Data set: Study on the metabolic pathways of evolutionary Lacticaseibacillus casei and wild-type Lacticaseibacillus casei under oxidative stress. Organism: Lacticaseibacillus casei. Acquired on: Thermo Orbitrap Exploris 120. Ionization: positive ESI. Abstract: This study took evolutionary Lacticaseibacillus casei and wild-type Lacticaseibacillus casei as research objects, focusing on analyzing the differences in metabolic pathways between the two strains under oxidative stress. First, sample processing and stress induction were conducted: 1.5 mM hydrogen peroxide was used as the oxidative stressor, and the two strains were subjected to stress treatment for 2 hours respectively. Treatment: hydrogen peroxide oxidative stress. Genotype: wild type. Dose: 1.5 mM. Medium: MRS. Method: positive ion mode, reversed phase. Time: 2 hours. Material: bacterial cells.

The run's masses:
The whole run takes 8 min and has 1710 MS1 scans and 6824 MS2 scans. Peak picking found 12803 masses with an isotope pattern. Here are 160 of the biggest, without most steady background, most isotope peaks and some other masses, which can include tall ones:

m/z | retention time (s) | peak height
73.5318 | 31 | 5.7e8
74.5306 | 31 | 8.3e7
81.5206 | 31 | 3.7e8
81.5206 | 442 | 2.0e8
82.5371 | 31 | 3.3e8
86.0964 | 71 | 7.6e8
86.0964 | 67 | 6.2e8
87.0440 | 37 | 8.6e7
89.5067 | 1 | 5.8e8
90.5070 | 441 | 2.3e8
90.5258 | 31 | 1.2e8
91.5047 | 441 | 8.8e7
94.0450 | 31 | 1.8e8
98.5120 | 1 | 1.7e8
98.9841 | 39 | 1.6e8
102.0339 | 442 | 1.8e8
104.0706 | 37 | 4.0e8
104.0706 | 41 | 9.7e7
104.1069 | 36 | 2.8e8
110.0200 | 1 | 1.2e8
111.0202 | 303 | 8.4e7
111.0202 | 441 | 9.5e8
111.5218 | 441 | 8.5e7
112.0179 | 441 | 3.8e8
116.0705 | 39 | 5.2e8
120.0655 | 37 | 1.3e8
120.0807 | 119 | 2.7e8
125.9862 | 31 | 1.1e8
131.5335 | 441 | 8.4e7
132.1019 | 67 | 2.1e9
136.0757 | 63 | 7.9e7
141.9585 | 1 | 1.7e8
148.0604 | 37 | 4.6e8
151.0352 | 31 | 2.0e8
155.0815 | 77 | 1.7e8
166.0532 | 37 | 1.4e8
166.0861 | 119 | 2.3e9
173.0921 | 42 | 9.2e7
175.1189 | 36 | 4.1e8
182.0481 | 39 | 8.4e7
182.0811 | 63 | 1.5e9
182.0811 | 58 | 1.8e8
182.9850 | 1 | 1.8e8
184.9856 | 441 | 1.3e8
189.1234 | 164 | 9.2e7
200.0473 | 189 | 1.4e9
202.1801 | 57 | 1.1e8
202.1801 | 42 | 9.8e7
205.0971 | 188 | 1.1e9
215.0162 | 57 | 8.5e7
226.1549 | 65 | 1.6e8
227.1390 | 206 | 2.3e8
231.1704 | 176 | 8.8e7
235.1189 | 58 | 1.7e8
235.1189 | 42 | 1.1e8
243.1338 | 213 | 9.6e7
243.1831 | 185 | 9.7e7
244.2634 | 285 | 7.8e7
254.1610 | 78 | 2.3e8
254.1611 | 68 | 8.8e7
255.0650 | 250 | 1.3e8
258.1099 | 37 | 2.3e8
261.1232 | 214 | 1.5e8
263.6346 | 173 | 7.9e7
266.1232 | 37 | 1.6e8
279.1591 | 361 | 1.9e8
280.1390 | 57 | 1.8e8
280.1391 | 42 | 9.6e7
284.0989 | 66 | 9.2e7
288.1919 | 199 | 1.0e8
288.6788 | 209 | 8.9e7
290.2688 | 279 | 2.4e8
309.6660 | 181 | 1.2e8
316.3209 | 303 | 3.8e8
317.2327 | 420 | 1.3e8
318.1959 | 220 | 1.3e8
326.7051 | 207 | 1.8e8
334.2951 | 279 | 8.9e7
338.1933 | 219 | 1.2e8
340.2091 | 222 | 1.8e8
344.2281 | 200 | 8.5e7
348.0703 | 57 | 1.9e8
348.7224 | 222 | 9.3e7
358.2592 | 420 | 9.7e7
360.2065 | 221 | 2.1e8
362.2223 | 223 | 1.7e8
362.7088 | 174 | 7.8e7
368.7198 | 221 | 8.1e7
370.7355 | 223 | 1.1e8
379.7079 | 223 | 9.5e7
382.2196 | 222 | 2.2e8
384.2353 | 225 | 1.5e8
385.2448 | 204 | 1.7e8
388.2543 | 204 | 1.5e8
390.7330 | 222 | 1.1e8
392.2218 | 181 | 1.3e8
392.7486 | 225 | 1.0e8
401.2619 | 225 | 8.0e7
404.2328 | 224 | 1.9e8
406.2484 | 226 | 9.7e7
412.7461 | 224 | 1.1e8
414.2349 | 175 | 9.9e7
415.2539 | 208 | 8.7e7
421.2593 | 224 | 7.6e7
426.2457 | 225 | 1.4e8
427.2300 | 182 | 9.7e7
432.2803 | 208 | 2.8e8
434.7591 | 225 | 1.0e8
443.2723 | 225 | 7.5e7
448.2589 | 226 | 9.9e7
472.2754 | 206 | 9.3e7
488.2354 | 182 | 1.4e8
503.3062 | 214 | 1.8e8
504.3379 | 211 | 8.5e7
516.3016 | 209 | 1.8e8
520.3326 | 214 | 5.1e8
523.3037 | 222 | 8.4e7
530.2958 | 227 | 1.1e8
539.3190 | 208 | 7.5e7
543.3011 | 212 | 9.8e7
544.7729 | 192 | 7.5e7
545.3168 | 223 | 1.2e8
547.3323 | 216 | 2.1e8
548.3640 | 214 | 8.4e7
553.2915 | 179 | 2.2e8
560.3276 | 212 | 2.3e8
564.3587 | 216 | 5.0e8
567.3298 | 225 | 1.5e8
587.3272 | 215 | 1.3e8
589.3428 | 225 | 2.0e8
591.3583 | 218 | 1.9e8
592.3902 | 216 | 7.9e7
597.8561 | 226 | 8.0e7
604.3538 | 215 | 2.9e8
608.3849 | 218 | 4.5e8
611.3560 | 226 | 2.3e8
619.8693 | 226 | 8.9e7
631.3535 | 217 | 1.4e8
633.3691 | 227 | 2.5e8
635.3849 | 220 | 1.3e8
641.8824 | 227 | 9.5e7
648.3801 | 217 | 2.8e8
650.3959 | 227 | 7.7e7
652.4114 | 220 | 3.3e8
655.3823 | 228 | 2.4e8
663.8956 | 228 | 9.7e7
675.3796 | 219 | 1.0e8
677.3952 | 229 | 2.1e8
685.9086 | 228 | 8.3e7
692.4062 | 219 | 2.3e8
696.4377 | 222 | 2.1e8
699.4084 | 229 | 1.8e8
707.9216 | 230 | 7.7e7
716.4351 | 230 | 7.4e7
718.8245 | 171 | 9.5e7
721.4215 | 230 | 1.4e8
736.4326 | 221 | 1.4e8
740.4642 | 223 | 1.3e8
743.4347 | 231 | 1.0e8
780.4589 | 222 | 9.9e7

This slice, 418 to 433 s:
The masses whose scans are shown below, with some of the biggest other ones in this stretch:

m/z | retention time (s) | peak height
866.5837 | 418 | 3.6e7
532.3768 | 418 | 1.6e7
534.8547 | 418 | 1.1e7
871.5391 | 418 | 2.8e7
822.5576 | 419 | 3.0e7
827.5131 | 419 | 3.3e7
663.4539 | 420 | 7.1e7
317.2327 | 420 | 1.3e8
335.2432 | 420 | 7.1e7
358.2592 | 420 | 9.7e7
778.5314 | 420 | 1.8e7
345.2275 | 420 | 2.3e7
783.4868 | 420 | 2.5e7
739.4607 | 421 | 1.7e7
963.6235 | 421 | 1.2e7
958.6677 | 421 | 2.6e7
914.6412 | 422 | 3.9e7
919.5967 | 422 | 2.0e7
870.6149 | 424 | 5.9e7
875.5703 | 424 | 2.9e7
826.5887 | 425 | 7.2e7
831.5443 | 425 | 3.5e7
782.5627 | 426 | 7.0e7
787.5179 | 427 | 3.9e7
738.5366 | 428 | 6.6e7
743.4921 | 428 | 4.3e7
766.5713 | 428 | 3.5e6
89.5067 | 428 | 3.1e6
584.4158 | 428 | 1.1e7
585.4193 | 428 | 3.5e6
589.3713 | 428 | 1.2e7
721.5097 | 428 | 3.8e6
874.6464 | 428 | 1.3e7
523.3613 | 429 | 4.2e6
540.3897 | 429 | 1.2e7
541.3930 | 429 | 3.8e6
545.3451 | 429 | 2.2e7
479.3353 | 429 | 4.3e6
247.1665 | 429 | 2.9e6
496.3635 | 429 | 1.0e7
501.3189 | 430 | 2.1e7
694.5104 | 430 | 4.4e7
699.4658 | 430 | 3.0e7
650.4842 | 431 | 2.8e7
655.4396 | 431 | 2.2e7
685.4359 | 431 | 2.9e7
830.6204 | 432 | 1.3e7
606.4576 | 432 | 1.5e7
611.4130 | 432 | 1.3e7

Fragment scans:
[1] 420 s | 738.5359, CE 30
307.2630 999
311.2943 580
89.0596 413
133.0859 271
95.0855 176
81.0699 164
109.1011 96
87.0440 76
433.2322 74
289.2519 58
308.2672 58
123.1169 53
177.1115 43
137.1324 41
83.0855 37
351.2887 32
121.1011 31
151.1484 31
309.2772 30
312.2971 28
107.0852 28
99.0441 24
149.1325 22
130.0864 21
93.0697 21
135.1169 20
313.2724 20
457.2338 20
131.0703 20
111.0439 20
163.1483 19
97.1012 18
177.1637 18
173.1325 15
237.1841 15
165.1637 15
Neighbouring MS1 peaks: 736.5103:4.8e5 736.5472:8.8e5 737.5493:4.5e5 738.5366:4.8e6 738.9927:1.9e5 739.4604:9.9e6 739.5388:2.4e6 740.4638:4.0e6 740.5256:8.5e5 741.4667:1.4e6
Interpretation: Tentatively CCCCCC=CCC=CCCCCCCCC(=O)OCCOCCOCCOCCOCCOCCOCCOCCOCCOCCO or a related isomer (C38H72O12, [M+NH4]+). Estimated probability 0.67.
Fragment ions: m/z 81.0699 C6H9+; m/z 87.0440 C4H7O2+; m/z 89.0596 C4H9O2+; m/z 95.0855 C7H11+; m/z 109.1011 C8H13+; m/z 123.1169 C9H15+; m/z 133.0859 C6H13O3+; m/z 137.1324 C10H17+; m/z 177.1115 C8H17O4+; m/z 289.2519 C20H33O+; m/z 307.2630 C20H35O2+; m/z 311.2943 C20H39O2+

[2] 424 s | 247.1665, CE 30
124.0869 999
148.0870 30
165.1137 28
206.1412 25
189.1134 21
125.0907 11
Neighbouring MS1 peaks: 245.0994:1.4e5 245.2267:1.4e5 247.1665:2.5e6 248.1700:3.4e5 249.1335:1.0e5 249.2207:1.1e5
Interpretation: Tentative composition C12H19N6+. Estimated probability 0.74.
Fragment ions: m/z 124.0869 C6H10N3+

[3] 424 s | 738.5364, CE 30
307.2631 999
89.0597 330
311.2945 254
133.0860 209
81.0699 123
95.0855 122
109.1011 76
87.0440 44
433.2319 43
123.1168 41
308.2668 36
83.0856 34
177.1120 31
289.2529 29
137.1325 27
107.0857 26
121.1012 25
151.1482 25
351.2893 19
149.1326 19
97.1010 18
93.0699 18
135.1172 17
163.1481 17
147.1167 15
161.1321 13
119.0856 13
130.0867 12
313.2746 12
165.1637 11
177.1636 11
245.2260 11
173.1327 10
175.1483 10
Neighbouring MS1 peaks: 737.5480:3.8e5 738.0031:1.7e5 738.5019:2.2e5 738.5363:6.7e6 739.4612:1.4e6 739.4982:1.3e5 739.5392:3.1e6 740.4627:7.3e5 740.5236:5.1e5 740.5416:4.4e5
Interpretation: Tentatively CCCCCC=CCC=CCCCCCCCC(=O)OCCOCCOCCOCCOCCOCCOCCOCCOCCOCCO or a related isomer (C38H72O12, [M+NH4]+). Estimated probability 0.69. Likely class: Fatty Acyls.
Fragment ions: m/z 81.0699 C6H9+; m/z 87.0440 C4H7O2+; m/z 89.0597 C4H9O2+; m/z 95.0855 C7H11+; m/z 109.1011 C8H13+; m/z 123.1168 C9H15+; m/z 133.0860 C6H13O3+; m/z 307.2631 C20H35O2+; m/z 311.2945 C20H39O2+

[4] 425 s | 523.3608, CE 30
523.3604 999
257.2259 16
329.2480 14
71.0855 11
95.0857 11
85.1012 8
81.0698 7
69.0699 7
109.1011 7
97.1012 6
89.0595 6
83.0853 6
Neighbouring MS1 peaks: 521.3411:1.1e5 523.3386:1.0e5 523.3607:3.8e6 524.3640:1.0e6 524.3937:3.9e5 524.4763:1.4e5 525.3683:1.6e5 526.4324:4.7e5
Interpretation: C28H52NaO7+; most likely C28H52O7 as [M+Na]+. No structure assigned. This ion alone may not settle the call. Estimated probability 0.89.
Fragment ions: m/z 69.0699 C5H9+; m/z 71.0855 C5H11+; m/z 81.0698 C6H9+; m/z 83.0853 C6H11+; m/z 85.1012 C6H13+; m/z 95.0857 C7H11+; m/z 97.1012 C7H13+; m/z 109.1011 C8H13+; m/z 257.2259 C19H29+; m/z 523.3604 precursor

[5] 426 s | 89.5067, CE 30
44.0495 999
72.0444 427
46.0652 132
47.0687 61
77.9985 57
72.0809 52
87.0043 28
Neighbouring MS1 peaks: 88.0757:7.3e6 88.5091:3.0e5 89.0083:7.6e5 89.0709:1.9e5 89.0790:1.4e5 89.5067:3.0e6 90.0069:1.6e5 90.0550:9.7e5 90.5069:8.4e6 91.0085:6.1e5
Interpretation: No confident formula. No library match.

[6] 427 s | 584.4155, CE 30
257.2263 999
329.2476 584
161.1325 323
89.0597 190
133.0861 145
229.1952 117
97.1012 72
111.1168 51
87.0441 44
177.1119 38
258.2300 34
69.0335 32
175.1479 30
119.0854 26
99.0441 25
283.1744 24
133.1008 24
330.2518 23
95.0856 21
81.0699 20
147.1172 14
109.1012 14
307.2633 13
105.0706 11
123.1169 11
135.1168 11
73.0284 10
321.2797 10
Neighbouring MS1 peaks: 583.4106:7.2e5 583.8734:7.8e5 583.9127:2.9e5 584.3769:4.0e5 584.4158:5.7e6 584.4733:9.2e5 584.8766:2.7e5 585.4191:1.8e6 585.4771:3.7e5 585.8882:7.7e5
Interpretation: C32H58NO8+; most likely C32H54O8 as [M+NH4]+. No structure assigned. Estimated probability 0.78.
Fragment ions: m/z 87.0441 C4H7O2+; m/z 97.1012 C7H13+; m/z 111.1168 C8H15+; m/z 161.1325 C12H17+; m/z 229.1952 C17H25+; m/z 257.2263 C19H29+

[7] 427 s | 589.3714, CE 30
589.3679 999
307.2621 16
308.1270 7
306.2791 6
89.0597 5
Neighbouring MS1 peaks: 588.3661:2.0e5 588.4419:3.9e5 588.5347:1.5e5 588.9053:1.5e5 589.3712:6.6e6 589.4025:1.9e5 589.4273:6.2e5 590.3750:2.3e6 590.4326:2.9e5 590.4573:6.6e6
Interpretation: Elutes with scan 6, and together they fit one molecule, C32H54O8, as [M+NH4]+ there and [M+Na]+ here. That would make the ion C32H54NaO8+.
Fragment ions: m/z 307.2621 C20H35O2+; m/z 589.3679 precursor

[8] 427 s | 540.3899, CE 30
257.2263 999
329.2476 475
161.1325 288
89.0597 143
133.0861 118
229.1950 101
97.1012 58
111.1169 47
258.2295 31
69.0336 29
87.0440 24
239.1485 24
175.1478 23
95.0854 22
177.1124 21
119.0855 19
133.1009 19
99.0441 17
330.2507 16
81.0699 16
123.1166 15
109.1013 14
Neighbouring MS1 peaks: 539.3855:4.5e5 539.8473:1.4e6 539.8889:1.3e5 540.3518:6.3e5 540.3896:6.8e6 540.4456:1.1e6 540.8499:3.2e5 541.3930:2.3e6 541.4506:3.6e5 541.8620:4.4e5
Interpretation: [M+NH4]+ of C30H50O7, probably CC(C)C1=CC2=CCC3C(C)(C(=O)OCCOCCOCCOCCOCCO)CCCC3(C)C2CC1. Estimated probability 0.70. Likely class: Prenol lipids.
Fragment ions: m/z 97.1012 C7H13+; m/z 111.1169 C8H15+; m/z 161.1325 C12H17+; m/z 229.1950 C17H25+; m/z 257.2263 C19H29+ (piece *C1(C)CCCC2(C)C3CCC(C(C)C)=CC3=CCC12)
Structure candidates for C30H50O7 [M+NH4]+, most likely first: CC(C)C1=CC2=CCC3C(C)(C(=O)OCCOCCOCCOCCOCCO)CCCC3(C)C2CC1 0.70; other 0.30

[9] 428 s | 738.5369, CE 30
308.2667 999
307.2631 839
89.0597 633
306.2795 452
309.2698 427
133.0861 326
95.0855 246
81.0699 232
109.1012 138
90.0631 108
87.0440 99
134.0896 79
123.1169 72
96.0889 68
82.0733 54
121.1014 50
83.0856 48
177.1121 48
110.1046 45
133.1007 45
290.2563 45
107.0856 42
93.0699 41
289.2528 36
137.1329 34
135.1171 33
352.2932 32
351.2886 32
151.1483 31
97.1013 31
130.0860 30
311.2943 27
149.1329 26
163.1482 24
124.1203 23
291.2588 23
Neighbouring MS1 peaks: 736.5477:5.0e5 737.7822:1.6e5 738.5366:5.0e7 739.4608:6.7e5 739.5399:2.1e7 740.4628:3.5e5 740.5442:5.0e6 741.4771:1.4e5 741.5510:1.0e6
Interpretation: Tentative composition C38H76NO12+. This scan alone may not settle the call. Estimated probability 0.86.
Fragment ions: m/z 81.0699 C6H9+; m/z 83.0856 C6H11+; m/z 87.0440 C4H7O2+; m/z 89.0597 C4H9O2+; m/z 93.0699 C7H9+; m/z 95.0855 C7H11+; m/z 107.0856 C8H11+; m/z 109.1012 C8H13+; m/z 121.1014 C9H13+; m/z 123.1169 C9H15+; m/z 133.0861 C6H13O3+; m/z 133.1007 C10H13+; m/z 177.1121 C8H17O4+; m/z 306.2795 C20H36NO+; m/z 307.2631 C20H35O2+

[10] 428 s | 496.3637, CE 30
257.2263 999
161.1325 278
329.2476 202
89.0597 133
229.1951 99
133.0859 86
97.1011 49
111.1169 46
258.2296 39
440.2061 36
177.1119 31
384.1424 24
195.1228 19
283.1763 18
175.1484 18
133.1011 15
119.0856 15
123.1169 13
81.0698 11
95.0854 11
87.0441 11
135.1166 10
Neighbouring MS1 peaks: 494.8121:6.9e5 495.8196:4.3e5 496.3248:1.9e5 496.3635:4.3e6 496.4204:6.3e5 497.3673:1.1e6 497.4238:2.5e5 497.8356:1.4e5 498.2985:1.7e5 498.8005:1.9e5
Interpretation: C28H50NO6+; most likely C28H46O6 as [M+NH4]+. No structure assigned. Estimated probability 0.95. Likely class: Prenol lipids.
Fragment ions: m/z 97.1011 C7H13+; m/z 111.1169 C8H15+; m/z 161.1325 C12H17+; m/z 229.1951 C17H25+; m/z 257.2263 C19H29+
Structure candidates for C28H46O6 [M+NH4]+, most likely first: CC(C)C1=CC2=CCC3C(C)(C(=O)OCCOCCOCCOCCO)CCCC3(C)C2CC1 (in silico) 0.07; C=CC1(C)CCC2C(=CCC3C(C)(C(=O)OCCOCCOCCOCCO)CCCC23C)C1 (in silico) 0.06; other 0.87

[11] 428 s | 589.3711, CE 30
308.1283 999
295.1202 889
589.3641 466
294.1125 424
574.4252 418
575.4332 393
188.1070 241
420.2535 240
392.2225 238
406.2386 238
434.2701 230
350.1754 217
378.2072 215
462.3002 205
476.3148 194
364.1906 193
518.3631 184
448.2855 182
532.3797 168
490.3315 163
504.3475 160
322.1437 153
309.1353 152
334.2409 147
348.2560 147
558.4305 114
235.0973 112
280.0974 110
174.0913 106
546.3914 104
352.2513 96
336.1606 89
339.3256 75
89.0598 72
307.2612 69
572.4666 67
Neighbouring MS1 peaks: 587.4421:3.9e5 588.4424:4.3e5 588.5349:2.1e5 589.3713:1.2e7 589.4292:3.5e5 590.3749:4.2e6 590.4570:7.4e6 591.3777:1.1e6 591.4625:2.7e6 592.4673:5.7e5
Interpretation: Elutes with scan 6, and together they fit one molecule, C32H54O8, as [M+NH4]+ there and [M+Na]+ here. So this ion is probably C32H54NaO8+.

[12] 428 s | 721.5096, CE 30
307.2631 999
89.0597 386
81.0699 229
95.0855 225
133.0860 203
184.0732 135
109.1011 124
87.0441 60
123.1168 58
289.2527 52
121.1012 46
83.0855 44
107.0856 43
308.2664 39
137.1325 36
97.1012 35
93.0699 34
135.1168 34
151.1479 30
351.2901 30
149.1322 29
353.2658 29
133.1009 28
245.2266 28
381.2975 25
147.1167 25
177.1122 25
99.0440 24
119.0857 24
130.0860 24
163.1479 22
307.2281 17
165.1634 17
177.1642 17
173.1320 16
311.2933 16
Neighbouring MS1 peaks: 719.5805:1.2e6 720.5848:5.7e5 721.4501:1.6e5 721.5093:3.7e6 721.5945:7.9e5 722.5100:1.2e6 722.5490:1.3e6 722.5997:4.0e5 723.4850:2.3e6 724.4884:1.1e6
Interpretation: Elutes with scan 1, and together they fit one molecule, C38H72O12, as [M+NH4]+ there and [M+H]+ here. [M+H]+ of C38H72O12; probably CCCCCC=CCC=CCCCCCCCC(=O)OCCOCCOCCOCCOCCOCCOCCOCCOCCOCCO or a near isomer. Estimated probability 0.74.
Fragment ions: m/z 81.0699 C6H9+; m/z 83.0855 C6H11+; m/z 87.0441 C4H7O2+; m/z 89.0597 C4H9O2+; m/z 95.0855 C7H11+; m/z 107.0856 C8H11+; m/z 109.1011 C8H13+; m/z 121.1012 C9H13+; m/z 123.1168 C9H15+; m/z 133.0860 C6H13O3+; m/z 289.2527 C20H33O+; m/z 307.2631 C20H35O2+

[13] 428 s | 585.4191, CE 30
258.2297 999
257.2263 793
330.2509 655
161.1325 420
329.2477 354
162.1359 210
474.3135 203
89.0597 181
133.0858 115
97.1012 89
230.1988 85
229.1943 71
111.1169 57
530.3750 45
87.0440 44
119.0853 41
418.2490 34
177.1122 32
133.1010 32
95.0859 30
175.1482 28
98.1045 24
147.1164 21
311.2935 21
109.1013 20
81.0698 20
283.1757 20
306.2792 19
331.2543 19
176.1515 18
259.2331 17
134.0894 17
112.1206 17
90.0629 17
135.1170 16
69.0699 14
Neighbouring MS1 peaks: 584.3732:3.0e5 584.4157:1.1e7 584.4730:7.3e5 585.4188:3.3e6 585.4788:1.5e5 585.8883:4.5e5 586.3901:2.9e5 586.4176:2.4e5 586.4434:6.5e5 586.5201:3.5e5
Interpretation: Tentative composition C32H58NO8+. What was isolated is the M+1 isotope of that ion.

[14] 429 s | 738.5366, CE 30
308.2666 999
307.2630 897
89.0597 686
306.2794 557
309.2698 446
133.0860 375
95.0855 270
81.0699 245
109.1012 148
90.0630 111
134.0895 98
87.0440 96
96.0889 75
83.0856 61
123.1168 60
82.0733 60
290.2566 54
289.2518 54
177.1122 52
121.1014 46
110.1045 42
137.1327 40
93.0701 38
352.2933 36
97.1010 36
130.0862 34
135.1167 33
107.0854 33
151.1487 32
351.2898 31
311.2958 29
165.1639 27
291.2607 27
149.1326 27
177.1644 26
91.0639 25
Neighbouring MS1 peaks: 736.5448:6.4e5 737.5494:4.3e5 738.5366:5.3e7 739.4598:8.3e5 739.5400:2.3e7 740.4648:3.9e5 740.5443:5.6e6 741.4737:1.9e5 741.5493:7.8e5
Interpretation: Appears at about the same time as scan 12, and the two masses fit one molecule, C38H72O12, as [M+H]+ there and [M+NH4]+ here. That would make the ion C38H76NO12+.
Fragment ions: m/z 81.0699 C6H9+; m/z 83.0856 C6H11+; m/z 87.0440 C4H7O2+; m/z 89.0597 C4H9O2+; m/z 95.0855 C7H11+; m/z 109.1012 C8H13+; m/z 121.1014 C9H13+; m/z 123.1168 C9H15+; m/z 133.0860 C6H13O3+; m/z 177.1122 C8H17O4+; m/z 289.2518 C20H33O+; m/z 306.2794 C20H36NO+; m/z 307.2630 C20H35O2+

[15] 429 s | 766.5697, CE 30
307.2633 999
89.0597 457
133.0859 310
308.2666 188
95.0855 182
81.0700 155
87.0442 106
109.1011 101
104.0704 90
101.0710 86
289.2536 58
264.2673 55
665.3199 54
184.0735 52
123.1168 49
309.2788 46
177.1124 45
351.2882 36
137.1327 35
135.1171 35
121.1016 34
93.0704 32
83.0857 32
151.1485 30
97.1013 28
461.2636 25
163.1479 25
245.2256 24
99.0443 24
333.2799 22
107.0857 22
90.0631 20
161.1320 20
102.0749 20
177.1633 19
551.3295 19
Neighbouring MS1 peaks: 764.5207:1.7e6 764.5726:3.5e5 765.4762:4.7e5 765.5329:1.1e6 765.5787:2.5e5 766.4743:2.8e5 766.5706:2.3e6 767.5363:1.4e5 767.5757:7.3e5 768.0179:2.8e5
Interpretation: Low-mass fragments fit 133.0859 C6H13O3+, 109.1011 C8H13+, 104.0704 C4H10NO2+, 101.0710 C4H9N2O+, 95.0855 C7H11+, 89.0597 C4H9O2+, 87.0442 C4H7O2+, 81.0700 C6H9+. No confident formula. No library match.

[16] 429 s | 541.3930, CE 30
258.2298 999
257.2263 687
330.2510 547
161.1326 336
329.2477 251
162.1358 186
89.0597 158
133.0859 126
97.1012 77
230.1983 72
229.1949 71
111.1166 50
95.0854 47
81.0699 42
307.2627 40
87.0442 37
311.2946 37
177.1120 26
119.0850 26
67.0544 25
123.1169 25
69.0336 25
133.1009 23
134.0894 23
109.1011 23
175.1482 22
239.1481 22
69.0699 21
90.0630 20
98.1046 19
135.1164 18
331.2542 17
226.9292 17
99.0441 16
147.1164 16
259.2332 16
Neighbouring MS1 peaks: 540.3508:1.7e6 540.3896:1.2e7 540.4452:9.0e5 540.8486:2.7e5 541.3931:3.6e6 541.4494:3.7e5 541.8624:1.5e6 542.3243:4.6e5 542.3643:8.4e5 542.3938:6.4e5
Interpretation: The ion is C30H54NO7+. What was isolated is the M+1 isotope of that ion.

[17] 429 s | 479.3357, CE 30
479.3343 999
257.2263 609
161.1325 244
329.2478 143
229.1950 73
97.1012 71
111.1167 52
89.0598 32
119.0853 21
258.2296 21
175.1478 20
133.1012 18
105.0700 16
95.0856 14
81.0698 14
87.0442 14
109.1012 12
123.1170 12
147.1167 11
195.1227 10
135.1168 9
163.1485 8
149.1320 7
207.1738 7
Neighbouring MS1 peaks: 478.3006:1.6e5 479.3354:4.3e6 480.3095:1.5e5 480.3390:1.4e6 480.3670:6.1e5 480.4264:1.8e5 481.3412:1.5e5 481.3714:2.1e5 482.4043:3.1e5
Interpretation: Elutes with scan 10, and together they fit one molecule, C28H46O6, as [M+NH4]+ there and [M+H]+ here. The ion is then C28H47O6+.
Fragment ions: m/z 97.1012 C7H13+; m/z 111.1167 C8H15+; m/z 161.1325 C12H17+; m/z 229.1950 C17H25+; m/z 257.2263 C19H29+; m/z 329.2478 C22H33O2+; m/z 479.3343 precursor

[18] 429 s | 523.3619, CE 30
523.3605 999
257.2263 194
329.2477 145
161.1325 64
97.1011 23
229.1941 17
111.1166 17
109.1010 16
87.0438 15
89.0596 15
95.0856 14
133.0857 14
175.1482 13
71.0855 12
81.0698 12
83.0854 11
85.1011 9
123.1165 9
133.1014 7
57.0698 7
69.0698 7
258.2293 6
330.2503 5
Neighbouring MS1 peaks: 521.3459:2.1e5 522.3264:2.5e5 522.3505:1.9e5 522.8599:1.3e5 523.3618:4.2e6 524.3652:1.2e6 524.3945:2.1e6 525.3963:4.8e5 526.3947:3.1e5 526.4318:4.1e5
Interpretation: Tentative composition C28H52NaO7+. This ion alone may not settle the call. Estimated probability 0.73.
Fragment ions: m/z 71.0855 C5H11+; m/z 81.0698 C6H9+; m/z 83.0854 C6H11+; m/z 85.1011 C6H13+; m/z 87.0438 C4H7O2+; m/z 95.0856 C7H11+; m/z 97.1011 C7H13+; m/z 109.1010 C8H13+; m/z 111.1166 C8H15+; m/z 123.1165 C9H15+; m/z 161.1325 C12H17+; m/z 175.1482 C13H19+; m/z 229.1941 C17H25+; m/z 257.2263 C19H29+; m/z 523.3605 precursor

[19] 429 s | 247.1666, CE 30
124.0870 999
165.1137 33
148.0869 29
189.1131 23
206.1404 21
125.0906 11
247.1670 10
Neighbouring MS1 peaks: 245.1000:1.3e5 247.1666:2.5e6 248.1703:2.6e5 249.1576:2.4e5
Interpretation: Tentative composition C12H19N6+. Estimated probability 0.74.
Fragment ions: m/z 124.0870 C6H10N3+; m/z 247.1670 precursor

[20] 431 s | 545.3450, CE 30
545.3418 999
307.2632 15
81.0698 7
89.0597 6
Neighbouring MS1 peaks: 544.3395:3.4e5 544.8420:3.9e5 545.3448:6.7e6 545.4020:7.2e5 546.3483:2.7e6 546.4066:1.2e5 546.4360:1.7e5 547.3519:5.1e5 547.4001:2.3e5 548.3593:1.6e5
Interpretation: Appears at about the same time as scan 8, and the two masses fit one molecule, C30H50O7, as [M+NH4]+ there and [M+Na]+ here. Tentatively CC(C)C1=CC2=CCC3C(C)(C(=O)OCCOCCOCCOCCOCCO)CCCC3(C)C2CC1 (C30H50O7, [M+Na]+). This ion alone may not settle the call. Estimated probability 0.64.
Fragment ions: m/z 81.0698 C6H9+; m/z 307.2632 C20H35O2+; m/z 545.3418 precursor

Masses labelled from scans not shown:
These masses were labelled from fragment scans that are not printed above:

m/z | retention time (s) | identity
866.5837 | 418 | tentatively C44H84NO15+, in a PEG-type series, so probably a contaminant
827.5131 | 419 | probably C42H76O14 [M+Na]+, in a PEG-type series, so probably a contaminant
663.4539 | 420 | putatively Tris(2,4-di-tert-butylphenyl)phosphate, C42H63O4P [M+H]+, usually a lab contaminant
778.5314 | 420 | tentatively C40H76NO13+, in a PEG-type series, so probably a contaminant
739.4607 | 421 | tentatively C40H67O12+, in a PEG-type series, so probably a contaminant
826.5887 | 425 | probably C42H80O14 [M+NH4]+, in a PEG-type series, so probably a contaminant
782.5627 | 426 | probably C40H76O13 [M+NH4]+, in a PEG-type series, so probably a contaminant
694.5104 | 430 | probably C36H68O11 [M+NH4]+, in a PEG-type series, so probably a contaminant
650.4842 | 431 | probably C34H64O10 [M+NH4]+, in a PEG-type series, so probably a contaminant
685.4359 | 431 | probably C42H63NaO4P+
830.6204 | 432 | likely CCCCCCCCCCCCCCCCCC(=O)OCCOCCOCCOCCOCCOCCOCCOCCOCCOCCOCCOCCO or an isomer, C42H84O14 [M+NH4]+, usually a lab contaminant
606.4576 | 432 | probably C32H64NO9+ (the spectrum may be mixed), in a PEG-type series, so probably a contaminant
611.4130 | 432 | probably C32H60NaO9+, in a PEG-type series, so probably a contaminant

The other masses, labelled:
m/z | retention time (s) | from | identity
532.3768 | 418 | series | probably a PEG-type polymer or detergent, one of a series with steps of C2H4O
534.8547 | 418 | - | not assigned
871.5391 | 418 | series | probably a PEG-type polymer or detergent, one of a series with steps of C2H4O
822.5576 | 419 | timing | probably [M+NH4]+ of the molecule that gives 827.5131 (C42H76O14), in a PEG-type series, so probably a contaminant
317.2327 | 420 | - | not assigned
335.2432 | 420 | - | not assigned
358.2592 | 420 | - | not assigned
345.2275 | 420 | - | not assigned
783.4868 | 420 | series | probably a PEG-type polymer or detergent, one of a series with steps of C2H4O
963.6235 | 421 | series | probably a PEG-type polymer or detergent, one of a series with steps of C2H4O
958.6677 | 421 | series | probably a PEG-type polymer or detergent, one of a series with steps of C2H4O
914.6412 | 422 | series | probably a PEG-type polymer or detergent, one of a series with steps of C2H4O
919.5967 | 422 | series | probably a PEG-type polymer or detergent, one of a series with steps of C2H4O
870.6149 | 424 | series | probably a PEG-type polymer or detergent, one of a series with steps of C2H4O
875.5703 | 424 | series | probably a PEG-type polymer or detergent, one of a series with steps of C2H4O
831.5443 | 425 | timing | probably [M+Na]+ of the molecule that gives 826.5887 (C42H80O14), in a PEG-type series, so probably a contaminant
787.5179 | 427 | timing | probably [M+Na]+ of the molecule that gives 782.5627 (C40H76O13), in a PEG-type series, so probably a contaminant
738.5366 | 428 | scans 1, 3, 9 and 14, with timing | probably [M+NH4]+ of the molecule that gives 721.5097 (C38H72O12), usually a lab contaminant
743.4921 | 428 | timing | probably [M+Na]+ of the molecule that gives 721.5097 (C38H72O12), usually a lab contaminant
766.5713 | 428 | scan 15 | not assigned
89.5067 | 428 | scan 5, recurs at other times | not assigned (perhaps background, or a peak's tail)
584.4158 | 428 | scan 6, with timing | probably [M+NH4]+ of the molecule that gives 589.3713 (C32H54O8)
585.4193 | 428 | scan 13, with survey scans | probably an isotope peak of 584.4158
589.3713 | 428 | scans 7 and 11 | probably C32H54O8 [M+Na]+
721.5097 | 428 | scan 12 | likely CCCCCC=CCC=CCCCCCCCC(=O)OCCOCCOCCOCCOCCOCCOCCOCCOCCOCCO or an isomer, C38H72O12 [M+H]+, usually a lab contaminant
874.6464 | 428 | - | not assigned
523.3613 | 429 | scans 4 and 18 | probably C28H52O7 [M+Na]+
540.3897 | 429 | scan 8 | likely CC(C)C1=CC2=CCC3C(C)(C(=O)OCCOCCOCCOCCOCCO)CCCC3(C)C2CC1, C30H50O7 [M+NH4]+, usually a lab contaminant
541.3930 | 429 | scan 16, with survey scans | probably an isotope peak of 540.3897
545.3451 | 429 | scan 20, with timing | probably [M+Na]+ of the molecule that gives 540.3897 (C30H50O7), usually a lab contaminant
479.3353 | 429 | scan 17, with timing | probably [M+H]+ of the molecule that gives 496.3635 (C28H46O6)
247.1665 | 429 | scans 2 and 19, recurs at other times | tentatively C12H19N6+ (perhaps background, or a peak's tail)
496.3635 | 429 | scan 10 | probably C28H46O6 [M+NH4]+
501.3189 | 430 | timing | probably [M+Na]+ of the molecule that gives 496.3635 (C28H46O6)
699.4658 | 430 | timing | probably [M+Na]+ of the molecule that gives 694.5104 (C36H68O11), in a PEG-type series, so probably a contaminant
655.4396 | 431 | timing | probably [M+Na]+ of the molecule that gives 650.4842 (C34H64O10), in a PEG-type series, so probably a contaminant

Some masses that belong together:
- At 419 s, 2 masses probably come from one molecule, C42H76O14, in a PEG-type series, so probably a contaminant: 827.5131 [M+Na]+ and 822.5576 [M+NH4]+.
- At 425 s, 2 masses probably come from one molecule, C42H80O14, in a PEG-type series, so probably a contaminant: 826.5887 [M+NH4]+ and 831.5443 [M+Na]+.
- At 426 s, 2 masses probably come from one molecule, C40H76O13, in a PEG-type series, so probably a contaminant: 782.5627 [M+NH4]+ and 787.5179 [M+Na]+.
- At 428 s, 3 masses probably come from one molecule, likely CCCCCC=CCC=CCCCCCCCC(=O)OCCOCCOCCOCCOCCOCCOCCOCCOCCOCCO or an isomer (C38H72O12), usually a lab contaminant: 721.5097 [M+H]+, 743.4921 [M+Na]+ and 738.5366 [M+NH4]+.
- At 428 s, 2 masses probably come from one molecule, C32H54O8: 589.3713 [M+Na]+ and 584.4158 [M+NH4]+.
- At 429 s, 2 masses probably come from one molecule, likely CC(C)C1=CC2=CCC3C(C)(C(=O)OCCOCCOCCOCCOCCO)CCCC3(C)C2CC1 (C30H50O7), usually a lab contaminant: 540.3897 [M+NH4]+ and 545.3451 [M+Na]+.
- At 429 s, 3 masses probably come from one molecule, C28H46O6: 496.3635 [M+NH4]+, 479.3353 [M+H]+ and 501.3189 [M+Na]+.
- At 430 s, 2 masses probably come from one molecule, C36H68O11, in a PEG-type series, so probably a contaminant: 694.5104 [M+NH4]+ and 699.4658 [M+Na]+.
- At 431 s, 2 masses probably come from one molecule, C34H64O10, in a PEG-type series, so probably a contaminant: 650.4842 [M+NH4]+ and 655.4396 [M+Na]+.